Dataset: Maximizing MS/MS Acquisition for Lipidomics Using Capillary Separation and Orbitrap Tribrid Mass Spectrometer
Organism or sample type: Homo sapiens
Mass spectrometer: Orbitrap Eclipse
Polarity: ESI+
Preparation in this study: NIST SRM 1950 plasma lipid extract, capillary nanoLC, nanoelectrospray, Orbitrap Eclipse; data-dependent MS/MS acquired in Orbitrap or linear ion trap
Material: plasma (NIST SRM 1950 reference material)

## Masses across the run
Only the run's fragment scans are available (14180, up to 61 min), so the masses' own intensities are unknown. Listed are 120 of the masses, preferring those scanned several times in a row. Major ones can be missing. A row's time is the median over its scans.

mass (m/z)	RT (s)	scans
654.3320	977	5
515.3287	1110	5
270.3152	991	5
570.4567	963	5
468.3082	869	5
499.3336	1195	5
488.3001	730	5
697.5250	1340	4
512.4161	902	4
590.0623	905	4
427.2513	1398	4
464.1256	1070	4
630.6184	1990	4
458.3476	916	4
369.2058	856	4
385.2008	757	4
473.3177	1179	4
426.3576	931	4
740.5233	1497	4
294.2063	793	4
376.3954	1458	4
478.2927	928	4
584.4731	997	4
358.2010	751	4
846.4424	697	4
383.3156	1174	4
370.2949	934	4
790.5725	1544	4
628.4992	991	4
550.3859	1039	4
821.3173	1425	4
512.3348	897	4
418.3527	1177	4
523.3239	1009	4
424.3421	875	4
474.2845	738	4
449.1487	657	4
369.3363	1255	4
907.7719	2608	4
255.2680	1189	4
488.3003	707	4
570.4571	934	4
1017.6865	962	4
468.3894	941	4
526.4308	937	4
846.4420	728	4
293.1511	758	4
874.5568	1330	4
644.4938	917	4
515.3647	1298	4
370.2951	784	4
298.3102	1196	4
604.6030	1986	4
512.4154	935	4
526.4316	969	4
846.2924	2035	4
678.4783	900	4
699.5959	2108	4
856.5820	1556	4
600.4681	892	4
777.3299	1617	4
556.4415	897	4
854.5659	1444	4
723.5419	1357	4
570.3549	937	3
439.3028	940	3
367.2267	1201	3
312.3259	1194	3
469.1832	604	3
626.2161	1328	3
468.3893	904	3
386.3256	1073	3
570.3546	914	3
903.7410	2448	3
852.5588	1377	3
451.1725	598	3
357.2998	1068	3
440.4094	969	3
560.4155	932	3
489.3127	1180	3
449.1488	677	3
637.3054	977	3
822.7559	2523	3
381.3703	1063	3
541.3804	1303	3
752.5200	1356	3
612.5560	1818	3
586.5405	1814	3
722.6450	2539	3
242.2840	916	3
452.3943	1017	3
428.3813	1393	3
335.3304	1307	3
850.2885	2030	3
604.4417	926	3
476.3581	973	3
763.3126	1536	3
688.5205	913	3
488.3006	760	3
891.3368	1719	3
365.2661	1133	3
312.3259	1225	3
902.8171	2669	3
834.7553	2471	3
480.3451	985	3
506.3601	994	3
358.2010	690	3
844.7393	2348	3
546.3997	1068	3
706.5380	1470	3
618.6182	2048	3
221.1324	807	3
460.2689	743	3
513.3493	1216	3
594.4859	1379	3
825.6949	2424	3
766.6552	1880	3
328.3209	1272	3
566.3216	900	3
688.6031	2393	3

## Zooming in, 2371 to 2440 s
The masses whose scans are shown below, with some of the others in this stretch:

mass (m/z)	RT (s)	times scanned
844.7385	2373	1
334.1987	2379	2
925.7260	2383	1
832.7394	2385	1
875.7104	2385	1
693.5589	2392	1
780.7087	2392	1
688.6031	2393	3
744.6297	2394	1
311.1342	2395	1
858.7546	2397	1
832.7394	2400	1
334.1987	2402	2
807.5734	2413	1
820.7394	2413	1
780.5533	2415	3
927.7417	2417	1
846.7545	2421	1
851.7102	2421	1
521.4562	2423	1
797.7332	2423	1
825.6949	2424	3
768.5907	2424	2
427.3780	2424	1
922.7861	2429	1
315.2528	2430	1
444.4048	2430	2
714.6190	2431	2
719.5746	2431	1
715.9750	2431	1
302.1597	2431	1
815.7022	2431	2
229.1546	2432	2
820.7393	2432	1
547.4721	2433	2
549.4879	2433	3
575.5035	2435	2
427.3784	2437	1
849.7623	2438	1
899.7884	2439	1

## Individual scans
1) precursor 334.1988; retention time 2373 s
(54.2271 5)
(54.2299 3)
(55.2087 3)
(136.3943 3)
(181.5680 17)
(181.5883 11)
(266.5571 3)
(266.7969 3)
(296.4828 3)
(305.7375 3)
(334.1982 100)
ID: Best ion formula, uncertain: C17H29NNaO4+. Another ion of the same compound would help confirm this.

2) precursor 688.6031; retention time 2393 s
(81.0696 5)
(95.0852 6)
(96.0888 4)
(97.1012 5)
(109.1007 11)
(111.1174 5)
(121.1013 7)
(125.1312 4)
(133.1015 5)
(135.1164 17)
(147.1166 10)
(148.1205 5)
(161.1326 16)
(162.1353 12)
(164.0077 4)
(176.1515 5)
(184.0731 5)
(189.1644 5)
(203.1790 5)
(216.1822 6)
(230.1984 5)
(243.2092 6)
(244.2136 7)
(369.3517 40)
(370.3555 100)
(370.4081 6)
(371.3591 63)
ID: Composition C47H78NO2+; not identified further. Some main peaks are unassigned, so the spectrum may be mixed.

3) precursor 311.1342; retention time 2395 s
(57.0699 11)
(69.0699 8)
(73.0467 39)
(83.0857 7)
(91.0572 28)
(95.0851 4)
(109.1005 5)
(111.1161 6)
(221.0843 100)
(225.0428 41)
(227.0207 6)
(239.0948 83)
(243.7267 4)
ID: Reads as siloxane background ion. (p = 0.95)

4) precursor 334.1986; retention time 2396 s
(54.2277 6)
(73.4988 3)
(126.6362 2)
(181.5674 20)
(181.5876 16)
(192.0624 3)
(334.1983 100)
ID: Best ion formula, uncertain: C17H29NNaO4+. Another ion of the same compound would help confirm this.

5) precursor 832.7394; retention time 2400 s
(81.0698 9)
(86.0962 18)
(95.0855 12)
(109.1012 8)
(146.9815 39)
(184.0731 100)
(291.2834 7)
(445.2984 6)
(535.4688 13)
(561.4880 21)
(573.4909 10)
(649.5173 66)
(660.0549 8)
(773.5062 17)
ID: Small ions: 109.1012 C8H13+, 95.0855 C7H11+, 86.0962 C5H12N+, 81.0698 C6H9+.

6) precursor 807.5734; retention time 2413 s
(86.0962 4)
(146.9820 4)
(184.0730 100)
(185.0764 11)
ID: Tentatively the lipid PC 38:6 (C46H80NO8P, [M+H]+). What was isolated is the M+1 isotope of that ion. (p = 0.67)

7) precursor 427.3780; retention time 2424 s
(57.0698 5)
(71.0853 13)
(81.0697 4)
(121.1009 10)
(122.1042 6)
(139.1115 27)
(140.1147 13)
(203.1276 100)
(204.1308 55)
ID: Likely formula C26H50O4 ([M+H]+, ion C26H51O4+). (p = 0.99). Class: Fatty Acyls.
Fragment ions:
57.0698 = C4H9+
71.0853 = C5H11+
121.1009 = C9H13+
139.1115 = C9H15O+
203.1276 = C10H19O4+

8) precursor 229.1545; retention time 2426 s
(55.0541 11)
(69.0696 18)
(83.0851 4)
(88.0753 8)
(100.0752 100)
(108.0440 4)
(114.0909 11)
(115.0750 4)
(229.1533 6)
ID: Best ion formula, uncertain: C11H21N2O3+. (p = 0.81).
Fragment ions:
55.0541 = C4H7+
69.0696 = C5H9+
88.0753 = C4H10NO+
100.0752 = C5H10NO+
114.0909 = C6H12NO+
229.1533 = C11H21N2O3+ (precursor)

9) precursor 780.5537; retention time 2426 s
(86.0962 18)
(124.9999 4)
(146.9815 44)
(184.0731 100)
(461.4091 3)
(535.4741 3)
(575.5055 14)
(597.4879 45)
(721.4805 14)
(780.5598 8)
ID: Composition C42H80NNaO8P+; not identified further. (p = 0.99). Class: Glycerophospholipids.
Fragment ions:
86.0962 = C5H12N+
146.9815 = C2H5NaO4P+
575.5055 = C40H65NO+•
597.4879 = C39H65O4+

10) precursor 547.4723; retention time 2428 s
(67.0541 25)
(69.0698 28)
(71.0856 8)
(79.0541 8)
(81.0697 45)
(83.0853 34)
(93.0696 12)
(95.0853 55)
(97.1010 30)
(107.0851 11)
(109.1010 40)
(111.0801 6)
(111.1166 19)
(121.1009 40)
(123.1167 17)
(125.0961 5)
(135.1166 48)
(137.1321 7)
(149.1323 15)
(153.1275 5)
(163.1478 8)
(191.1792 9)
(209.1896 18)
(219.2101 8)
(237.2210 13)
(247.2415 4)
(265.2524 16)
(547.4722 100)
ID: Composition C35H63O4+; not identified further. (p = 0.99). Class: Glycerolipids.
Fragment ions:
67.0541 = C5H7+
69.0698 = C5H9+
71.0856 = C5H11+
79.0541 = C6H7+
81.0697 = C6H9+
83.0853 = C6H11+
93.0696 = C7H9+
95.0853 = C7H11+
97.1010 = C7H13+
107.0851 = C8H11+
109.1010 = C8H13+
111.0801 = C7H11O+
111.1166 = C8H15+
121.1009 = C9H13+
123.1167 = C9H15+
125.0961 = C8H13O+
135.1166 = C10H15+
137.1321 = C10H17+
149.1323 = C11H17+
153.1275 = C10H17O+
163.1478 = C12H19+
191.1792 = C14H23+
209.1896 = C14H25O+
219.2101 = C16H27+
237.2210 = C16H29O+
247.2415 = C18H31+
265.2524 = C18H33O+
547.4722 = C35H63O4+ (precursor)

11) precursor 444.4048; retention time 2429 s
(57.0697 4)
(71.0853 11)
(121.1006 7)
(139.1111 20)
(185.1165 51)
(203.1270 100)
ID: Composition C26H54NO4+; not identified further. (p = 1.00). Class: Fatty Acyls.
Fragment ions:
71.0853 = C5H11+
121.1006 = C9H13+
139.1111 = C9H15O+
185.1165 = C10H17O3+
203.1270 = C10H19O4+

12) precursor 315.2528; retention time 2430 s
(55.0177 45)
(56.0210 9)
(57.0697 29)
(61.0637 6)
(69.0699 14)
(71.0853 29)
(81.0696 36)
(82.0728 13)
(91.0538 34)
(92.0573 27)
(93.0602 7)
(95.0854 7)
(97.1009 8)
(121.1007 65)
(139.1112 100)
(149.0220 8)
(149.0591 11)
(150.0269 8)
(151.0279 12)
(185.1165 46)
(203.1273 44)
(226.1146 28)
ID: Likely formula C18H34O4 ([M+H]+, ion C18H35O4+). (p = 1.00). Class: Fatty Acyls.
Fragment ions:
55.0177 = C3H3O+
57.0697 = C4H9+
61.0637 = C3H9O+
69.0699 = C5H9+
71.0853 = C5H11+
81.0696 = C6H9+
91.0538 = C7H7+
95.0854 = C7H11+
97.1009 = C7H13+
121.1007 = C9H13+
139.1112 = C9H15O+
185.1165 = C10H17O3+
203.1273 = C10H19O4+

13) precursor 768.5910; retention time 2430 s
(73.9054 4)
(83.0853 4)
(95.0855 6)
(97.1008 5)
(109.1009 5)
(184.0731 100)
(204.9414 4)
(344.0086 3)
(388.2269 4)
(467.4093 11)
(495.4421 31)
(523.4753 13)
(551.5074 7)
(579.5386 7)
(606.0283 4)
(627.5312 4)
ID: Level 3: PC O-36:4 | C44H82NO7P | [M+H]+. Sum composition; the individual chains are not resolved.
Fragment ions:
95.0855 = C7H11+
97.1008 = C7H13+
109.1009 = C8H13+
184.0731 = C5H15NO4P+
467.4093 = C29H55O4+
495.4421 = C34H57NO+•
627.5312 = C41H71O4+

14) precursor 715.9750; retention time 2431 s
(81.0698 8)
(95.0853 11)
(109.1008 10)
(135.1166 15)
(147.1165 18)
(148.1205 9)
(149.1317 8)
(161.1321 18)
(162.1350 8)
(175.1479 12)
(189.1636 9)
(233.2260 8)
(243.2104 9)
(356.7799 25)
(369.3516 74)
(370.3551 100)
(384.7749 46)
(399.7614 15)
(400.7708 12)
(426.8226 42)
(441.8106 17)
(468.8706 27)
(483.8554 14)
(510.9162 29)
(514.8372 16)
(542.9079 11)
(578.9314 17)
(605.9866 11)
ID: Small ions: 161.1321 C12H17+, 149.1317 C11H17+, 147.1165 C11H15+, 135.1166 C10H15+, 109.1008 C8H13+, 95.0853 C7H11+, 81.0698 C6H9+.

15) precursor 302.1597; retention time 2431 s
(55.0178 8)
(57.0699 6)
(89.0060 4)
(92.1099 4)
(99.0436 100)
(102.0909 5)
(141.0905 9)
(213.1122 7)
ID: Composition C14H24NO6+; not identified further. (p = 0.99).
Fragment ions:
55.0178 = C3H3O+
57.0699 = C4H9+
99.0436 = C5H7O2+
141.0905 = C8H13O2+
213.1122 = C11H17O4+

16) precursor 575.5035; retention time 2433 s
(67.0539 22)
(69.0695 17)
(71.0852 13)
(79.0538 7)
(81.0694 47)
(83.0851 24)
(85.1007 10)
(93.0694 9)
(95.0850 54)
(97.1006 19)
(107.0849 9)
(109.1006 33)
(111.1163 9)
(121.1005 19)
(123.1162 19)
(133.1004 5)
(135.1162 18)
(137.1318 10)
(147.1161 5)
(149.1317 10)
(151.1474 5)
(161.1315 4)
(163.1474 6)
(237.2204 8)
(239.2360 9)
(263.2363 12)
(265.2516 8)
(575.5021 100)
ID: Composition C37H67O4+; not identified further. (p = 0.99).
Fragment ions:
67.0539 = C5H7+
69.0695 = C5H9+
71.0852 = C5H11+
79.0538 = C6H7+
81.0694 = C6H9+
83.0851 = C6H11+
85.1007 = C6H13+
93.0694 = C7H9+
95.0850 = C7H11+
97.1006 = C7H13+
107.0849 = C8H11+
109.1006 = C8H13+
111.1163 = C8H15+
121.1005 = C9H13+
123.1162 = C9H15+
133.1004 = C10H13+
135.1162 = C10H15+
137.1318 = C10H17+
147.1161 = C11H15+
149.1317 = C11H17+
151.1474 = C11H19+
161.1315 = C12H17+
163.1474 = C12H19+
237.2204 = C16H29O+
239.2360 = C16H31O+
263.2363 = C18H31O+
265.2516 = C18H33O+
575.5021 = C37H67O4+ (precursor)

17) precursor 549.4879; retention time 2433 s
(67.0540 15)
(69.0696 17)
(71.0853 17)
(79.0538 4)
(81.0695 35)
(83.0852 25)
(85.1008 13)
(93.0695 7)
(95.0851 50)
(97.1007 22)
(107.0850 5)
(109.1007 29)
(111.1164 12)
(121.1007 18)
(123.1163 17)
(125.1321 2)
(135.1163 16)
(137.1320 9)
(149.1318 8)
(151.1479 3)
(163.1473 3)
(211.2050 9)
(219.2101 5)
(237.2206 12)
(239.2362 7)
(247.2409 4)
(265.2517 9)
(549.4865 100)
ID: Composition C35H65O4+; not identified further. (p = 1.00). Class: Glycerolipids.
Fragment ions:
67.0540 = C5H7+
69.0696 = C5H9+
71.0853 = C5H11+
79.0538 = C6H7+
81.0695 = C6H9+
83.0852 = C6H11+
85.1008 = C6H13+
93.0695 = C7H9+
95.0851 = C7H11+
97.1007 = C7H13+
107.0850 = C8H11+
109.1007 = C8H13+
111.1164 = C8H15+
121.1007 = C9H13+
123.1163 = C9H15+
125.1321 = C9H17+
135.1163 = C10H15+
137.1320 = C10H17+
149.1318 = C11H17+
151.1479 = C11H19+
163.1473 = C12H19+
211.2050 = C14H27O+
219.2101 = C16H27+
237.2206 = C16H29O+
239.2362 = C16H31O+
247.2409 = C18H31+
265.2517 = C18H33O+
549.4865 = C35H65O4+ (precursor)

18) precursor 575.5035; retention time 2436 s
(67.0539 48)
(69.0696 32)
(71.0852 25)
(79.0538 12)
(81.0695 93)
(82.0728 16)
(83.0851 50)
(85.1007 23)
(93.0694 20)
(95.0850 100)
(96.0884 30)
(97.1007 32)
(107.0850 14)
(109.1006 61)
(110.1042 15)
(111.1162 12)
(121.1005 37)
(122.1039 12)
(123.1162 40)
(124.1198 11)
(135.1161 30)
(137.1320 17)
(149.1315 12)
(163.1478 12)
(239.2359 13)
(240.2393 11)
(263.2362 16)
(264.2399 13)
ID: Composition C37H67O4+; not identified further. (p = 0.99).
Fragment ions:
67.0539 = C5H7+
69.0696 = C5H9+
71.0852 = C5H11+
79.0538 = C6H7+
81.0695 = C6H9+
83.0851 = C6H11+
85.1007 = C6H13+
93.0694 = C7H9+
95.0850 = C7H11+
97.1007 = C7H13+
107.0850 = C8H11+
109.1006 = C8H13+
111.1162 = C8H15+
121.1005 = C9H13+
123.1162 = C9H15+
135.1161 = C10H15+
137.1320 = C10H17+
149.1315 = C11H17+
163.1478 = C12H19+
239.2359 = C16H31O+
263.2362 = C18H31O+

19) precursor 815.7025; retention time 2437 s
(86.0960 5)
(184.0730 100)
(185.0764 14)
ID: Lipid: SM 42:1;O2 (C47H95N2O6P, [M+H]+). Sum composition; the individual chains are not resolved.
Fragment ions:
86.0960 = C5H12N+
184.0730 = C5H15NO4P+

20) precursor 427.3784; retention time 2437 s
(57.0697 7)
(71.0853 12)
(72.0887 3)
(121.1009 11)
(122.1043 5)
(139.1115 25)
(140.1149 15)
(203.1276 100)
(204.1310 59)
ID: Likely formula C26H50O4 ([M+H]+, ion C26H51O4+). (p = 0.99). Class: Fatty Acyls.
Fragment ions:
57.0697 = C4H9+
71.0853 = C5H11+
121.1009 = C9H13+
139.1115 = C9H15O+
203.1276 = C10H19O4+

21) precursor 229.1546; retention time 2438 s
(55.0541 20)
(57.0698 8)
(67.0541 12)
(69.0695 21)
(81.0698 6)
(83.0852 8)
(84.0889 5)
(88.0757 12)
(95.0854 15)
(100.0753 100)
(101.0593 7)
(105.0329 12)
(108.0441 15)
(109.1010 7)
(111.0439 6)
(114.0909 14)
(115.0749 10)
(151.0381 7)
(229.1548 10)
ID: Best ion formula, uncertain: C11H21N2O3+. (p = 0.81).
Fragment ions:
55.0541 = C4H7+
57.0698 = C4H9+
67.0541 = C5H7+
69.0695 = C5H9+
81.0698 = C6H9+
83.0852 = C6H11+
88.0757 = C4H10NO+
95.0854 = C7H11+
100.0753 = C5H10NO+
101.0593 = C5H9O2+
105.0329 = C7H5O+
108.0441 = C6H6NO+
109.1010 = C8H13+
111.0439 = C6H7O2+
114.0909 = C6H12NO+
115.0749 = C6H11O2+
229.1548 = C11H21N2O3+ (precursor)

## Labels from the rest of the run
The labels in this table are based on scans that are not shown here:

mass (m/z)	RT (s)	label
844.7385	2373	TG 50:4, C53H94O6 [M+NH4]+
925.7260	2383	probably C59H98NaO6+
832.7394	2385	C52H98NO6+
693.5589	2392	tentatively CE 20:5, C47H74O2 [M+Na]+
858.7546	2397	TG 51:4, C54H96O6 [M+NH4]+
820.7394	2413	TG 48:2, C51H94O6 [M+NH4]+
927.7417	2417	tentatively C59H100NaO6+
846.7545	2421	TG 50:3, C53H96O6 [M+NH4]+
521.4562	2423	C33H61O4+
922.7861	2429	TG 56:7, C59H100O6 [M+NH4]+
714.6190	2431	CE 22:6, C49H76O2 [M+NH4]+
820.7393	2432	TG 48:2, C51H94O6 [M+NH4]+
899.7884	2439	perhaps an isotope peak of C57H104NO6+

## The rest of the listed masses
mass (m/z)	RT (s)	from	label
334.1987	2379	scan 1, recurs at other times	tentatively C17H29NNaO4+ (perhaps background, or a peak's tail)
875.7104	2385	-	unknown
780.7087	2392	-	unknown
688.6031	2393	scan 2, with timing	probably [M+NH4]+ of the molecule that gives 693.5589 (tentatively CE 20:5)
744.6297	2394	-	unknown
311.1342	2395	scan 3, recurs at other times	probably a siloxane background ion (perhaps background, or a peak's tail)
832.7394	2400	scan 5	unknown
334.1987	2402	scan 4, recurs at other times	tentatively C17H29NNaO4+ (perhaps background, or a peak's tail)
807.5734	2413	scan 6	perhaps an isotope peak of C46H81NO8P+
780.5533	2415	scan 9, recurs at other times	C42H80NNaO8P+ (perhaps background, or a peak's tail)
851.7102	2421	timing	probably [M+Na]+ of the molecule that gives 846.7545 (TG 50:3)
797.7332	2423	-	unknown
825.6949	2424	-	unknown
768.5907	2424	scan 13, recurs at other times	PC O-36:4, C44H82NO7P [M+H]+ (perhaps background, or a peak's tail)
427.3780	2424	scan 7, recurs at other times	probably C26H50O4 [M+H]+ (perhaps background, or a peak's tail)
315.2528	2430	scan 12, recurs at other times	probably C18H34O4 [M+H]+ (perhaps background, or a peak's tail)
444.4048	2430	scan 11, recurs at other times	C26H54NO4+ (perhaps background, or a peak's tail)
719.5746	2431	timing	probably [M+Na]+ of the molecule that gives 714.6190 (CE 22:6)
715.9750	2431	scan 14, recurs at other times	unknown (perhaps background, or a peak's tail)
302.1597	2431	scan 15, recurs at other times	C14H24NO6+ (perhaps background, or a peak's tail)
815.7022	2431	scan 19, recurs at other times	SM 42:1;O2, C47H95N2O6P [M+H]+ (perhaps background, or a peak's tail)
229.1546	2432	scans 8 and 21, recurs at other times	tentatively C11H21N2O3+ (perhaps background, or a peak's tail)
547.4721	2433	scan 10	C35H63O4+
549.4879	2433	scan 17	C35H65O4+
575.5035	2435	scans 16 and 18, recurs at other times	C37H67O4+ (perhaps background, or a peak's tail)
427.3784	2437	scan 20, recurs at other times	probably C26H50O4 [M+H]+ (perhaps background, or a peak's tail)
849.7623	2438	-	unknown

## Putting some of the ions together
- At 2392 s, 2 masses probably come from one molecule, tentatively CE 20:5 (C47H74O2): 693.5589 [M+Na]+ and 688.6031 [M+NH4]+.
- At 2421 s, 2 masses probably come from one molecule, TG 50:3 (C53H96O6): 846.7545 [M+NH4]+ and 851.7102 [M+Na]+.
- At 2431 s, 2 masses probably come from one molecule, CE 22:6 (C49H76O2): 714.6190 [M+NH4]+ and 719.5746 [M+Na]+.